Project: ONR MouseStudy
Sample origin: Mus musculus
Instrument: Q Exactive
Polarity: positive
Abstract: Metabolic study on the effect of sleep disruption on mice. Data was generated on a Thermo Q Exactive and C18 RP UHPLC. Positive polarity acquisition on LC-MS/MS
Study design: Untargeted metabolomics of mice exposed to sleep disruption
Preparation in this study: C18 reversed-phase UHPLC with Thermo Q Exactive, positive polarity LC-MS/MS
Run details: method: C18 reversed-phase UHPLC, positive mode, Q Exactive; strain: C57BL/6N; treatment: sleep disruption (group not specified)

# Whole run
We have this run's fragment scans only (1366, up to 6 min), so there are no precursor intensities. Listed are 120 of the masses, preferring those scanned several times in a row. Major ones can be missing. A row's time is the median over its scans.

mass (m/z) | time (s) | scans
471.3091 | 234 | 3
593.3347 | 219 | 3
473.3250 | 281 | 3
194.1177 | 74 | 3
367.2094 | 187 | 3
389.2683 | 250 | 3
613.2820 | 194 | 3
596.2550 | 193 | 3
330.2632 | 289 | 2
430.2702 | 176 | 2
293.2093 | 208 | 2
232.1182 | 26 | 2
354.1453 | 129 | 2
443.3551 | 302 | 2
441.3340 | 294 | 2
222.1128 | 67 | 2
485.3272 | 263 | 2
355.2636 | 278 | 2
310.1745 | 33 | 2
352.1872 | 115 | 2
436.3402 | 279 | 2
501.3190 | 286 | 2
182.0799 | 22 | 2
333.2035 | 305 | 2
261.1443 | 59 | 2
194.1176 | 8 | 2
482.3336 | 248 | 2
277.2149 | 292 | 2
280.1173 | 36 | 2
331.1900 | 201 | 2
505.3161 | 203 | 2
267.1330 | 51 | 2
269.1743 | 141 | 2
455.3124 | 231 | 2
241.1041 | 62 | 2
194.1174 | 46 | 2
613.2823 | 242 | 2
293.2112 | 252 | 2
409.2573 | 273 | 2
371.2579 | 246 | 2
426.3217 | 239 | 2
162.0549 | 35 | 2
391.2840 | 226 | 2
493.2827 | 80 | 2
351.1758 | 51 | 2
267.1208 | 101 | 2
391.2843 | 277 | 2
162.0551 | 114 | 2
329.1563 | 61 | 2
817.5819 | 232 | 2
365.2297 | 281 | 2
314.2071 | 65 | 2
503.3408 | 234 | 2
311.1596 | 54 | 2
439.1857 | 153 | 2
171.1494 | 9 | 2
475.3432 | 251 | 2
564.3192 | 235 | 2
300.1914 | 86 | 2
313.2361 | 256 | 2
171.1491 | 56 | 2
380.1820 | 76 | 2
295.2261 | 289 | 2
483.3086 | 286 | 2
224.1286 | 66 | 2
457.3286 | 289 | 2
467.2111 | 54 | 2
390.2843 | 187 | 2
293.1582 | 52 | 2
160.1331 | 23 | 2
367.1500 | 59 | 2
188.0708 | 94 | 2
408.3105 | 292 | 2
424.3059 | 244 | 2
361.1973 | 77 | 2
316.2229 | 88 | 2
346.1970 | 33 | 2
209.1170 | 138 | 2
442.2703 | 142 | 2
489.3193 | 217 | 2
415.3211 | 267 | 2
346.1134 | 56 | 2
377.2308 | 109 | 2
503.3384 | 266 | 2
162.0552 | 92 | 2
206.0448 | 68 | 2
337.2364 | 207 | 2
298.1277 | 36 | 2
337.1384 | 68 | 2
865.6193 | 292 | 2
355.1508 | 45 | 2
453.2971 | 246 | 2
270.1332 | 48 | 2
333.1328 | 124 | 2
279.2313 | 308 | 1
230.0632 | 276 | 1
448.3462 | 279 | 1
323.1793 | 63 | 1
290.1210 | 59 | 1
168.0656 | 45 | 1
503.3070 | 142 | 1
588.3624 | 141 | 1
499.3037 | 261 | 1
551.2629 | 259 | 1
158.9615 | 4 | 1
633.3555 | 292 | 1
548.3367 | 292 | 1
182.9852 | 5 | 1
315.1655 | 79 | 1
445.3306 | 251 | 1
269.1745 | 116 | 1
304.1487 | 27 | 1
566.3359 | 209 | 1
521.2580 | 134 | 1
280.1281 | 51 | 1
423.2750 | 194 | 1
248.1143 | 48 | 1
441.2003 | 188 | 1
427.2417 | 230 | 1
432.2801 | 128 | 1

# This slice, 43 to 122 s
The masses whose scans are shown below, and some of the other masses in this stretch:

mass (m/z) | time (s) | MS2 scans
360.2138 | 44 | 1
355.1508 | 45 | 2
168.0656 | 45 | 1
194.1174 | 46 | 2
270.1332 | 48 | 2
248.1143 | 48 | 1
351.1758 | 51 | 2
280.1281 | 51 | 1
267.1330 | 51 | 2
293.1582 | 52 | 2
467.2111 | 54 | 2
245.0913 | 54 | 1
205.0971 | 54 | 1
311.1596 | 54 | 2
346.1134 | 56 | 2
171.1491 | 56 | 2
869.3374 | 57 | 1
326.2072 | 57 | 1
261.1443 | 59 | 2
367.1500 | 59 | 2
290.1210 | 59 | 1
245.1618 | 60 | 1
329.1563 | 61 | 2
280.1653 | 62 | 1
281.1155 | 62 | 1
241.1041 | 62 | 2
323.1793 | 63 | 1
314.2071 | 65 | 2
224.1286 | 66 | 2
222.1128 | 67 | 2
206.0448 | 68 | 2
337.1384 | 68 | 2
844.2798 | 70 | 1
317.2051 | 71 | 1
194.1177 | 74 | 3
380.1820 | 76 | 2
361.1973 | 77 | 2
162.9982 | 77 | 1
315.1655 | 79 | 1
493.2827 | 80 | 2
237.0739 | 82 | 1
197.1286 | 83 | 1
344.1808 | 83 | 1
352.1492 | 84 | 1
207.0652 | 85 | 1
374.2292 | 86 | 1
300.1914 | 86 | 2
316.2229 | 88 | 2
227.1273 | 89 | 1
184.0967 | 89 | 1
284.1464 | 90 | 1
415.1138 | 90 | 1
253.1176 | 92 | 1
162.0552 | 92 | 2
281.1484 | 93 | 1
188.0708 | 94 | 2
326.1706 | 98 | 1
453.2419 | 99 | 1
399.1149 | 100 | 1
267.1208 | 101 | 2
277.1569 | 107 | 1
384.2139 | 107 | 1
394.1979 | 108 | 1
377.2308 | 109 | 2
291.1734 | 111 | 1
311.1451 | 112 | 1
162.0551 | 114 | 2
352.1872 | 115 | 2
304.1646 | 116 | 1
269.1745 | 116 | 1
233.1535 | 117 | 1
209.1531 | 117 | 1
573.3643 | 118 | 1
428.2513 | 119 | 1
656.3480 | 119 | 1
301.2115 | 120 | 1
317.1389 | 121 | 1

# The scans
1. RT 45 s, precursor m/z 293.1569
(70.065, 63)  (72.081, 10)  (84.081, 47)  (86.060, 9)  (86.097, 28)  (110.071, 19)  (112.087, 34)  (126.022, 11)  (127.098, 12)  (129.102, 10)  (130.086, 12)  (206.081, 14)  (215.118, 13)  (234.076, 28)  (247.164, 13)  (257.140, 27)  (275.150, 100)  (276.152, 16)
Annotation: Low-mass fragments fit 86.097 C5H12N+, 86.060 C4H8NO+, 84.081 C5H10N+, 72.081 C4H10N+, 70.065 C4H8N+. Formula: undetermined. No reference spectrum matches.

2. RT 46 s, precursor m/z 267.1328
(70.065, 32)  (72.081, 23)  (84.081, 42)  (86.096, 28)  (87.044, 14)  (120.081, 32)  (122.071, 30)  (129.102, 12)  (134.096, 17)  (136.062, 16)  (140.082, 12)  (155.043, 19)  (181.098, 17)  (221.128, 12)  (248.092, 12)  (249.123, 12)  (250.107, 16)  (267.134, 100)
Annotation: Ion C13H19N2O4+, likely [M+H]+ of C13H18N2O4; structure open. This scan alone may not settle the call.
Peaks: 70.065 C4H8N+; 72.081 C4H10N+; 84.081 C5H10N+; 86.096 C5H12N+; 87.044 C4H7O2+; 120.081 C8H10N+; 129.102 C6H13N2O+; 134.096 C9H12N+; 181.098 C9H13N2O2+; 221.128 C12H17N2O2+; 249.123 C13H17N2O3+; 250.107 C13H16NO4+; 267.134 precursor
Structure candidates for C13H18N2O4 [M+H]+, most likely first: 2-(4-aminobutanoylamino)-3-(4-hydroxyphenyl)propanoic acid, NCCCC(=O)NC(Cc1ccc(O)cc1)C(=O)O 0.19; CC(CC(N)=O)NC(Cc1ccc(O)cc1)C(=O)O 0.07; other 0.74

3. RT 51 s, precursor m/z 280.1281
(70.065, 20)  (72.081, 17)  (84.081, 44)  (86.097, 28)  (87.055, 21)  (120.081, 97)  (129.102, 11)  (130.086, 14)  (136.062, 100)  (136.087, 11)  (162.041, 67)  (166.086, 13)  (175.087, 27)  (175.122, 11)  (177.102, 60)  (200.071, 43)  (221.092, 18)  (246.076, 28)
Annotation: Ion formula C13H18N3O4+; adduct and structure open. Class: Carboxylic acids and derivatives.
Peaks: 70.065 C4H8N+; 72.081 C4H10N+; 84.081 C5H10N+; 86.097 C5H12N+; 87.055 C3H7N2O+; 120.081 C8H10N+; 129.102 C6H13N2O+; 130.086 C6H12NO2+; 136.087 C7H10N3+; 166.086 C9H12NO2+; 175.087 C10H11N2O+; 175.122 C11H15N2+; 177.102 C10H13N2O+; 200.071 C12H10NO2+; 221.092 C11H13N2O3+

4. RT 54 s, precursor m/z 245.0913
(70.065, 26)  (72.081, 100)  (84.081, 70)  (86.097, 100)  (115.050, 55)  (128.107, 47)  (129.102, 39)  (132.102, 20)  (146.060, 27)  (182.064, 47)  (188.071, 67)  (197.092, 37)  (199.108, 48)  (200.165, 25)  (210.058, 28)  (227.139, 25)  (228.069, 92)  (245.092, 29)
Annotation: Low-mass fragments fit 132.102 C6H14NO2+, 115.050 C4H7N2O2+, 86.097 C5H12N+, 84.081 C5H10N+, 72.081 C4H10N+, 70.065 C4H8N+. Formula: undetermined. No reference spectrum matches.

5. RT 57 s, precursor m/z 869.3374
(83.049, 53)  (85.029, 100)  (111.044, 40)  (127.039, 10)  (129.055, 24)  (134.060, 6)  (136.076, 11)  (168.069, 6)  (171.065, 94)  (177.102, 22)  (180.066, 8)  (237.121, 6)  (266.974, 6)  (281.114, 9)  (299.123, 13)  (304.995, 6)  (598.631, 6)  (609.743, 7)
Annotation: Low-mass fragments fit 136.076 C8H10NO+, 129.055 C6H9O3+, 85.029 C4H5O2+, 83.049 C5H7O+. Formula: undetermined. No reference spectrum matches.

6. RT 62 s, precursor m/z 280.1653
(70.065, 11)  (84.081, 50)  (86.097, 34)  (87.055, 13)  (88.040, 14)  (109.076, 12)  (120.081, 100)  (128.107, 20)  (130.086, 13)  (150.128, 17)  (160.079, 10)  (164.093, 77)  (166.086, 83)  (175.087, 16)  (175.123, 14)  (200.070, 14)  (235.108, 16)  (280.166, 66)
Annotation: Ion formula C14H22N3O3+; adduct and structure open. This scan alone may not settle the call.
Peaks: 70.065 C4H8N+; 84.081 C5H10N+; 86.097 C5H12N+; 87.055 C3H7N2O+; 88.040 C3H6NO2+; 109.076 C6H9N2+; 120.081 C8H10N+; 128.107 C7H14NO+; 130.086 C6H12NO2+; 150.128 C10H16N+; 166.086 C9H12NO2+; 175.087 C10H11N2O+; 175.123 C11H15N2+; 235.108 C12H15N2O3+; 280.166 precursor

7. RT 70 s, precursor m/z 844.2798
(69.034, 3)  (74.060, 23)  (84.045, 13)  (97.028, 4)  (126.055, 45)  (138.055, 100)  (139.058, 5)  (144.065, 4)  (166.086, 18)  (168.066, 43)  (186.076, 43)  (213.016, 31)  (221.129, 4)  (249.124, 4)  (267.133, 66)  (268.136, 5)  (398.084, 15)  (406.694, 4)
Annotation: Low-mass fragments fit 168.066 C8H10NO3+, 138.055 C7H8NO2+, 126.055 C6H8NO2+, 84.045 C4H6NO+, 74.060 C3H8NO+. Formula: undetermined. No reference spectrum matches.

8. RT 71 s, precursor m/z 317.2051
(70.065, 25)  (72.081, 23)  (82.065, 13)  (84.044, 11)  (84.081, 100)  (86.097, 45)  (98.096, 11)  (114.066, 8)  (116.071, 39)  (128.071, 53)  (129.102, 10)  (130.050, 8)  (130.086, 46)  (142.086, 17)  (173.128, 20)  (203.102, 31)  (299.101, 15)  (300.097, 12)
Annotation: Ion C15H29N2O5+, likely [M+H]+ of C15H28N2O5; structure open. Class: Carboxylic acids and derivatives.
Peaks: 70.065 C4H8N+; 72.081 C4H10N+; 82.065 C5H8N+; 84.044 C4H6NO+; 84.081 C5H10N+; 86.097 C5H12N+; 98.096 C6H12N+; 116.071 C5H10NO2+; 128.071 C6H10NO2+; 129.102 C6H13N2O+; 130.050 C5H8NO3+; 130.086 C6H12NO2+; 142.086 C7H12NO2+; 173.128 C8H17N2O2+; 203.102 C8H15N2O4+

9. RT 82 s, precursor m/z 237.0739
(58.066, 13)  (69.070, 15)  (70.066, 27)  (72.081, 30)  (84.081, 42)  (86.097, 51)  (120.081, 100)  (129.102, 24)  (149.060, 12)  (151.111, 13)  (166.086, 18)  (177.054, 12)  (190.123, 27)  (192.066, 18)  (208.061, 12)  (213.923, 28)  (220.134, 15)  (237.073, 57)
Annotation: Low-mass fragments fit 129.102 C6H13N2O+, 86.097 C5H12N+, 84.081 C5H10N+, 72.081 C4H10N+, 70.066 C4H8N+, 69.070 C5H9+, 58.066 C3H8N+. Formula: undetermined. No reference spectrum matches.

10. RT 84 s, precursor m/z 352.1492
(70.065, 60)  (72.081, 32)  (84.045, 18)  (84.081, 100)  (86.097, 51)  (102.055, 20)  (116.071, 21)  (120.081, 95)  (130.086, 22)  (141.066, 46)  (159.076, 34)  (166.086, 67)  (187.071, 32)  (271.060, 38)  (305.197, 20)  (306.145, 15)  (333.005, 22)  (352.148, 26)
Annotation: Ion C16H22N3O6+, likely [M+H]+ of C16H21N3O6; structure open.
Peaks: 70.065 C4H8N+; 72.081 C4H10N+; 84.045 C4H6NO+; 84.081 C5H10N+; 86.097 C5H12N+; 102.055 C4H8NO2+; 116.071 C5H10NO2+; 120.081 C8H10N+; 130.086 C6H12NO2+; 141.066 C6H9N2O2+; 159.076 C6H11N2O3+; 166.086 C9H12NO2+; 187.071 C7H11N2O4+; 306.145 C15H20N3O4+; 352.148 precursor

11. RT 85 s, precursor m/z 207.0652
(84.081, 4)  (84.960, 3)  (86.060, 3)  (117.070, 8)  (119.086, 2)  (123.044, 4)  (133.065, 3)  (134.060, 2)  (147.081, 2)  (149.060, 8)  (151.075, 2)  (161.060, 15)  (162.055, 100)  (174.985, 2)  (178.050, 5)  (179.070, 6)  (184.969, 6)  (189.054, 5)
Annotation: Ion formula probably C11H11O4+. Some main peaks are unassigned, so the spectrum may be mixed.

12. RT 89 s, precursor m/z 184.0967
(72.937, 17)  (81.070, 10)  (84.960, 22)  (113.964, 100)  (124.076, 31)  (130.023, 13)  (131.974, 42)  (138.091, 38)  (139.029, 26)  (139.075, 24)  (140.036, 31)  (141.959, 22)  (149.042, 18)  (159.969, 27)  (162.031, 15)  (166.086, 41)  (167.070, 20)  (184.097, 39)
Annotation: Ion C9H14NO3+, likely [M+H]+ of C9H13NO3; structure open. Some main peaks are unassigned, so the spectrum may be mixed.

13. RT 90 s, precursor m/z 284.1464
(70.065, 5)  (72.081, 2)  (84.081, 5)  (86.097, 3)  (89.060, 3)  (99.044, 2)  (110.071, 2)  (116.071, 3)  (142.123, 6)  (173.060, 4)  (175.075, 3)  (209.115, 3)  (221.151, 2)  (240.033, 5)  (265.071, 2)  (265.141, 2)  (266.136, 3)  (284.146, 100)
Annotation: Ion C12H23NNaO5+, likely [M+Na]+ of C12H23NO5; structure open. Class: Carboxylic acids and derivatives.
Peaks: 70.065 C4H8N+; 72.081 C4H10N+; 84.081 C5H10N+; 86.097 C5H12N+; 89.060 C4H9O2+; 99.044 C5H7O2+; 116.071 C5H10NO2+; 142.123 C8H16NO+; 175.075 C11H11O2+; 209.115 C10H18NaO3+; 266.136 C12H21NNaO4+; 284.146 precursor

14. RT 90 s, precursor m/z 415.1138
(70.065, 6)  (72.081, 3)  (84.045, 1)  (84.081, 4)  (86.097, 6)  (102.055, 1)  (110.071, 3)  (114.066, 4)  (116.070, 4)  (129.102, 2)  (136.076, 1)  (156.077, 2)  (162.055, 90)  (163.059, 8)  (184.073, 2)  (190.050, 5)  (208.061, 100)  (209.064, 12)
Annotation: Ion formula C20H19N2O8+; adduct and structure open.
Peaks: 70.065 C4H8N+; 162.055 C9H8NO2+; 190.050 C10H8NO3+; 208.061 C10H10NO4+

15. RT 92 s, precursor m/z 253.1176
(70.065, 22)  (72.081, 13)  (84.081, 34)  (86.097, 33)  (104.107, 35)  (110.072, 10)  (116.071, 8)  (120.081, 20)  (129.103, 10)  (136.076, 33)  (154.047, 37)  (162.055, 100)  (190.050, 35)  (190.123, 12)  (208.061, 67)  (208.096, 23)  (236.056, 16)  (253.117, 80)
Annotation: Ion formula C12H17N2O4+; adduct and structure open.
Peaks: 70.065 C4H8N+; 72.081 C4H10N+; 84.081 C5H10N+; 86.097 C5H12N+; 116.071 C5H10NO2+; 120.081 C8H10N+; 129.103 C6H13N2O+; 136.076 C8H10NO+; 162.055 C9H8NO2+; 190.050 C10H8NO3+; 208.061 C10H10NO4+; 208.096 C11H14NO3+; 253.117 precursor

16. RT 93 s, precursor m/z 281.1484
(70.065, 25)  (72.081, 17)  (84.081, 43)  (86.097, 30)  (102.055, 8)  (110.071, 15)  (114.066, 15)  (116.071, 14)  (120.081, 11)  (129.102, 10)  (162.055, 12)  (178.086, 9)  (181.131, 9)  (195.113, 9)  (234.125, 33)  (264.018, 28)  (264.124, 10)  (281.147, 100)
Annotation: Ion formula probably C12H22N2NaO4+. This scan alone may not settle the call.
Peaks: 70.065 C4H8N+; 72.081 C4H10N+; 84.081 C5H10N+; 86.097 C5H12N+; 102.055 C4H8NO2+; 116.071 C5H10NO2+; 120.081 C8H10N+; 129.102 C6H13N2O+; 162.055 C9H8NO2+; 178.086 C10H12NO2+; 181.131 C8H18N2NaO+; 195.113 C10H15N2O2+; 281.147 precursor

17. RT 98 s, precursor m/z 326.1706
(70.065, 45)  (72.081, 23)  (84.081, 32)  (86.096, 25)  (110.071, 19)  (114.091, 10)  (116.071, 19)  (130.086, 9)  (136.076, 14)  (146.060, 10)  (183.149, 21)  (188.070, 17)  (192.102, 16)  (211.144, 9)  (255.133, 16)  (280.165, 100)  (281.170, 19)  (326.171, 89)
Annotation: Ion C15H24N3O5+, likely [M+H]+ of C15H23N3O5; structure open.
Peaks: 70.065 C4H8N+; 72.081 C4H10N+; 84.081 C5H10N+; 86.096 C5H12N+; 110.071 C5H8N3+; 114.091 C6H12NO+; 116.071 C5H10NO2+; 130.086 C6H12NO2+; 136.076 C8H10NO+; 146.060 C9H8NO+; 183.149 C10H19N2O+; 192.102 C11H14NO2+; 211.144 C11H19N2O2+; 255.133 C12H19N2O4+; 280.165 C14H22N3O3+; 326.171 precursor

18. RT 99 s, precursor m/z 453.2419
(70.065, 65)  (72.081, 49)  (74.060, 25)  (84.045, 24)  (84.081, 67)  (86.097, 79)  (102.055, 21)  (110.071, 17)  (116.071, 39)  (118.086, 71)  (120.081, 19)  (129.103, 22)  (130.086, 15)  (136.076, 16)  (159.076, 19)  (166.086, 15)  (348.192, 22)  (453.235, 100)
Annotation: Low-mass fragments fit 159.076 C6H11N2O3+, 136.076 C8H10NO+, 129.103 C6H13N2O+, 120.081 C8H10N+, 118.086 C5H12NO2+, 116.071 C5H10NO2+, 102.055 C4H8NO2+, 86.097 C5H12N+, 84.081 C5H10N+, 84.045 C4H6NO+, 74.060 C3H8NO+, 72.081 C4H10N+, 70.065 C4H8N+. Formula candidates: C23H37N2O5S+ 0.47. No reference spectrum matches.

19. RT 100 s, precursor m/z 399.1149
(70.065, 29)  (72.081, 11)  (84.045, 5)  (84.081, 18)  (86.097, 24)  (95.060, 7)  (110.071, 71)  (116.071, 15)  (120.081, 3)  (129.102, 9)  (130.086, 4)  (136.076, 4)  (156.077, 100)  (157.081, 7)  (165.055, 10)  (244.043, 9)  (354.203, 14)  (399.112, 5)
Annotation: Low-mass fragments fit 116.071 C5H10NO2+, 95.060 C5H7N2+, 86.097 C5H12N+, 84.081 C5H10N+, 72.081 C4H10N+, 70.065 C4H8N+. Formula candidates: C15H19N4O9+ 0.24. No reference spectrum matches.

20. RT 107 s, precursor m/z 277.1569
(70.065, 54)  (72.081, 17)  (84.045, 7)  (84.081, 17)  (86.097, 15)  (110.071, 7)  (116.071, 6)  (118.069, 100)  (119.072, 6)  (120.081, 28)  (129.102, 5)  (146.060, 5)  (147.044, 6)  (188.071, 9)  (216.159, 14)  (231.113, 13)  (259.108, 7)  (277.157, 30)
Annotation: Ion C12H25N2O3S+, likely [M+H]+ of C12H24N2O3S; structure open. Class: Carboxylic acids and derivatives.
Peaks: 70.065 C4H8N+; 72.081 C4H10N+; 84.045 C4H6NO+; 84.081 C5H10N+; 86.097 C5H12N+; 116.071 C5H10NO2+; 118.069 C5H12NS+; 120.081 C8H10N+; 129.102 C6H13N2O+; 146.060 C9H8NO+; 147.044 C9H7O2+; 216.159 C11H22NO3+; 277.157 precursor
Structure candidates for C12H24N2O3S [M+H]+, most likely first: CCC(C)C(NC(=O)C(CCSC)NC)C(=O)O (in silico) 0.15; CNC(CCSC)C(=O)NC(CC(C)C)C(=O)O (in silico) 0.04; other 0.81

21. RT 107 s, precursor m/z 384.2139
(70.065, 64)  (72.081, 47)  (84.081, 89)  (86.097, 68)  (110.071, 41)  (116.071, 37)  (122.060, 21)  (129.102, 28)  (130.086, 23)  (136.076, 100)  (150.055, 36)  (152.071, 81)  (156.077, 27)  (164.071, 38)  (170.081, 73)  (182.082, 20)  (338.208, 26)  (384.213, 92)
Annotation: Ion formula probably C18H30N3O6+. Another ion of the same compound would help confirm this.
Peaks: 70.065 C4H8N+; 72.081 C4H10N+; 84.081 C5H10N+; 86.097 C5H12N+; 110.071 C5H8N3+; 116.071 C5H10NO2+; 122.060 C7H8NO+; 129.102 C6H13N2O+; 130.086 C6H12NO2+; 136.076 C8H10NO+; 150.055 C8H8NO2+; 152.071 C8H10NO2+; 156.077 C6H10N3O2+; 164.071 C9H10NO2+; 170.081 C8H12NO3+; 182.082 C9H12NO3+; 338.208 C17H28N3O4+; 384.213 precursor

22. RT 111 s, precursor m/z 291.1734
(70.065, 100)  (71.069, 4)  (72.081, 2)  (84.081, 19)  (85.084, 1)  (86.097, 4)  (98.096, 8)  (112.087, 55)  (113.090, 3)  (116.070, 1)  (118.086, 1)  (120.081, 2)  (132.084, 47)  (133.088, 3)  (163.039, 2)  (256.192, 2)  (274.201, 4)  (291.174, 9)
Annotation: Ion C13H27N2O3S+, likely [M+H]+ of C13H26N2O3S; structure open. Class: Carboxylic acids and derivatives.
Peaks: 70.065 C4H8N+; 84.081 C5H10N+; 86.097 C5H12N+; 98.096 C6H12N+; 132.084 C6H14NS+; 291.174 precursor

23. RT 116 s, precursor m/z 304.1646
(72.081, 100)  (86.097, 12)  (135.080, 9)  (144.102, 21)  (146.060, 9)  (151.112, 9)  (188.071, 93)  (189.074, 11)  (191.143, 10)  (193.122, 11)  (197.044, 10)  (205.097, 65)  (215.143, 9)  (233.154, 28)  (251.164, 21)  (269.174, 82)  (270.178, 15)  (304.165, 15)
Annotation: Likely Val-trp, CC(C)C(N)C(=O)NC(Cc1c[nH]c2ccccc12)C(=O)O or a close isomer (C16H21N3O3, [M+H]+).
Peaks: 72.081 C4H10N+; 86.097 C5H12N+; 135.080 C9H11O+; 144.102 C7H14NO2+; 146.060 C9H8NO+; 151.112 C10H15O+; 188.071 C11H10NO2+; 191.143 C13H19O+; 193.122 C12H17O2+; 205.097 C11H13N2O2+; 215.143 C15H19O+; 233.154 C15H21O2+; 251.164 C13H21N3O2+•; 304.165 precursor

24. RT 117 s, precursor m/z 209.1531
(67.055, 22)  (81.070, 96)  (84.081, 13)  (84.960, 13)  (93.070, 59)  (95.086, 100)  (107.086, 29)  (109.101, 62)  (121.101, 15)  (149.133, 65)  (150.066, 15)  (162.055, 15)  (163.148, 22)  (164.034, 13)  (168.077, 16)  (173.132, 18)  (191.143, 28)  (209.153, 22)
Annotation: Formula only (level 4): ion C13H21O2+; adduct uncertain.
Peaks: 67.055 C5H7+; 81.070 C6H9+; 93.070 C7H9+; 95.086 C7H11+; 107.086 C8H11+; 109.101 C8H13+; 149.133 C11H17+; 163.148 C12H19+; 173.132 C13H17+; 191.143 C13H19O+; 209.153 precursor

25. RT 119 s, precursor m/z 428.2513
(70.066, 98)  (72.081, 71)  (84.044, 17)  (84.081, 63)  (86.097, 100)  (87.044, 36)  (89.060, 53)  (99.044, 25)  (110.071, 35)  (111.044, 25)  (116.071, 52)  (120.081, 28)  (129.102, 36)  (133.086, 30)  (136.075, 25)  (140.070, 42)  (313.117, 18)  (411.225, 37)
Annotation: Ion formula probably C18H38NO10+. This scan alone may not settle the call.
Peaks: 87.044 C4H7O2+; 89.060 C4H9O2+; 99.044 C5H7O2+; 111.044 C6H7O2+

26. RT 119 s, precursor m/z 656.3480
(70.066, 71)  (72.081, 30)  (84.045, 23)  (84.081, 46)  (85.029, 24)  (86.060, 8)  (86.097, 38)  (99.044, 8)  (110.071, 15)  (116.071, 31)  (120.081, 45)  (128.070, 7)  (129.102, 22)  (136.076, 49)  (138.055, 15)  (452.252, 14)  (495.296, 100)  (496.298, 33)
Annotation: Low-mass fragments fit 136.076 C8H10NO+, 120.081 C8H10N+, 116.071 C5H10NO2+, 99.044 C5H7O2+, 86.097 C5H12N+, 86.060 C4H8NO+, 85.029 C4H5O2+, 84.081 C5H10N+, 84.045 C4H6NO+, 72.081 C4H10N+, 70.066 C4H8N+. Formula: undetermined. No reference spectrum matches.

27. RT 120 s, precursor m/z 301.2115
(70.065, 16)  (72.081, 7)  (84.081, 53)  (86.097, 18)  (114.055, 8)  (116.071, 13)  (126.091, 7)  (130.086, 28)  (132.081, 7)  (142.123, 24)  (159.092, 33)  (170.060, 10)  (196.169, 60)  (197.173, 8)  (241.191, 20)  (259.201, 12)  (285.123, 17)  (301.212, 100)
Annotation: Ion C15H29N2O4+, likely [M+H]+ of C15H28N2O4; structure open.
Peaks: 70.065 C4H8N+; 72.081 C4H10N+; 84.081 C5H10N+; 86.097 C5H12N+; 114.055 C5H8NO2+; 116.071 C5H10NO2+; 126.091 C7H12NO+; 130.086 C6H12NO2+; 132.081 C9H10N+; 142.123 C8H16NO+; 159.092 C10H11N2+; 196.169 C12H22NO+; 241.191 C13H25N2O2+; 259.201 C13H27N2O3+; 301.212 precursor
Structure candidates for C15H28N2O4 [M+H]+, most likely first: CCCCCCC(=O)NCCCCC(NC(C)=O)C(=O)O (in silico) 0.15; CCCCCCC(=O)NC(CCCCNC(C)=O)C(=O)O (in silico) 0.03; other 0.82

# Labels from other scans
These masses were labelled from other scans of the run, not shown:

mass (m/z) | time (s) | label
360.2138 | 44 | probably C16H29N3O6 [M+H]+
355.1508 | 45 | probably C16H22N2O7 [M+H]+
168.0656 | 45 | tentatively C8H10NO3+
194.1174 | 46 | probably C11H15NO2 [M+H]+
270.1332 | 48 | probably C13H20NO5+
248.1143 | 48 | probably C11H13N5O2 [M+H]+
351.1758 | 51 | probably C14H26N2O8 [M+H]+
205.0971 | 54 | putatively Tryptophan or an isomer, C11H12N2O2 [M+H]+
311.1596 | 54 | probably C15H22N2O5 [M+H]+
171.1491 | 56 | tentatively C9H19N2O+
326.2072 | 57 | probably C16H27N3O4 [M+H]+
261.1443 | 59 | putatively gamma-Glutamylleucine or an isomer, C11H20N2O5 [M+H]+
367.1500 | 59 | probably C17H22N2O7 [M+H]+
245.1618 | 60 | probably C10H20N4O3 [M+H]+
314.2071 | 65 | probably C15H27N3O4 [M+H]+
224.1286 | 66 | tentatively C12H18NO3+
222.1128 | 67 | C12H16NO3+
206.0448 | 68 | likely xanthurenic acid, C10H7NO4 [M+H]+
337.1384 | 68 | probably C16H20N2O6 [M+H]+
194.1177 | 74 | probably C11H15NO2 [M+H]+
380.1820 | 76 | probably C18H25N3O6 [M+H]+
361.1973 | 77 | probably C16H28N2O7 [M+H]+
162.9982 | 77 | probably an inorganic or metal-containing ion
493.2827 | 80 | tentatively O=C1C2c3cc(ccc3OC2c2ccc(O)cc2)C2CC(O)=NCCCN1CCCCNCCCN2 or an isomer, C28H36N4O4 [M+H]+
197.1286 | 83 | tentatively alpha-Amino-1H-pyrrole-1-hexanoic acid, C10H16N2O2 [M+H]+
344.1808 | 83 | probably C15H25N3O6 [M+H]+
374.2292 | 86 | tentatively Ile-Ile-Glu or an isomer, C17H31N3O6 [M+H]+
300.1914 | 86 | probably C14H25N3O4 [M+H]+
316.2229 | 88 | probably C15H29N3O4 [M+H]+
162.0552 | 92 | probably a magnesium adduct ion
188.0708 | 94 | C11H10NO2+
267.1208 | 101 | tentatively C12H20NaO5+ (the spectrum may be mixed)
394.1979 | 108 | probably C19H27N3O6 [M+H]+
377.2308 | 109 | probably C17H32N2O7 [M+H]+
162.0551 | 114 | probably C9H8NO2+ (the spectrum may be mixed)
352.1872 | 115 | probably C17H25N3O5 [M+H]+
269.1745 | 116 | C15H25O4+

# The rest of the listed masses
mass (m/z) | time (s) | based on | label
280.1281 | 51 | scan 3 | C13H18N3O4+
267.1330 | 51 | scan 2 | probably C13H18N2O4 [M+H]+
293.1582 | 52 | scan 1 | no label
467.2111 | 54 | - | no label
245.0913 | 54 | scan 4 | no label
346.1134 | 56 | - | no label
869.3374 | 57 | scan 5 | no label
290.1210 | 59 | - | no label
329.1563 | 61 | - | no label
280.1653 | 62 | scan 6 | probably C14H22N3O3+
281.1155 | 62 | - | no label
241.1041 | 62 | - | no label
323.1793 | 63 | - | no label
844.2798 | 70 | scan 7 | no label
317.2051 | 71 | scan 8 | probably C15H28N2O5 [M+H]+
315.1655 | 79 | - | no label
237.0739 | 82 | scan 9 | no label
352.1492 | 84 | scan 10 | probably C16H21N3O6 [M+H]+
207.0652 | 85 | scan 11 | tentatively C11H11O4+ (the spectrum may be mixed)
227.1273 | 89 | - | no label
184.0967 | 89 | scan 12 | probably C9H13NO3 [M+H]+ (the spectrum may be mixed)
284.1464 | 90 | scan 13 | probably C12H23NO5 [M+Na]+
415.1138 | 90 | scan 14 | C20H19N2O8+
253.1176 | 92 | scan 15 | C12H17N2O4+
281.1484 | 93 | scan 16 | tentatively C12H22N2NaO4+
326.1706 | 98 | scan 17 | probably C15H23N3O5 [M+H]+
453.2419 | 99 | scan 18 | no label
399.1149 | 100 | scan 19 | no label
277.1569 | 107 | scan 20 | probably C12H24N2O3S [M+H]+
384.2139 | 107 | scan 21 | tentatively C18H30N3O6+
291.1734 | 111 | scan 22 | probably C13H26N2O3S [M+H]+
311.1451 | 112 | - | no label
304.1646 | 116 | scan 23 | likely Val-trp or an isomer, C16H21N3O3 [M+H]+
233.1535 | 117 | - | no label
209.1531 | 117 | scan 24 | C13H21O2+
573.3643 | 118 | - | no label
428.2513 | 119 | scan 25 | tentatively C18H38NO10+
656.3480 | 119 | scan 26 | no label
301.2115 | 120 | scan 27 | probably C15H28N2O4 [M+H]+
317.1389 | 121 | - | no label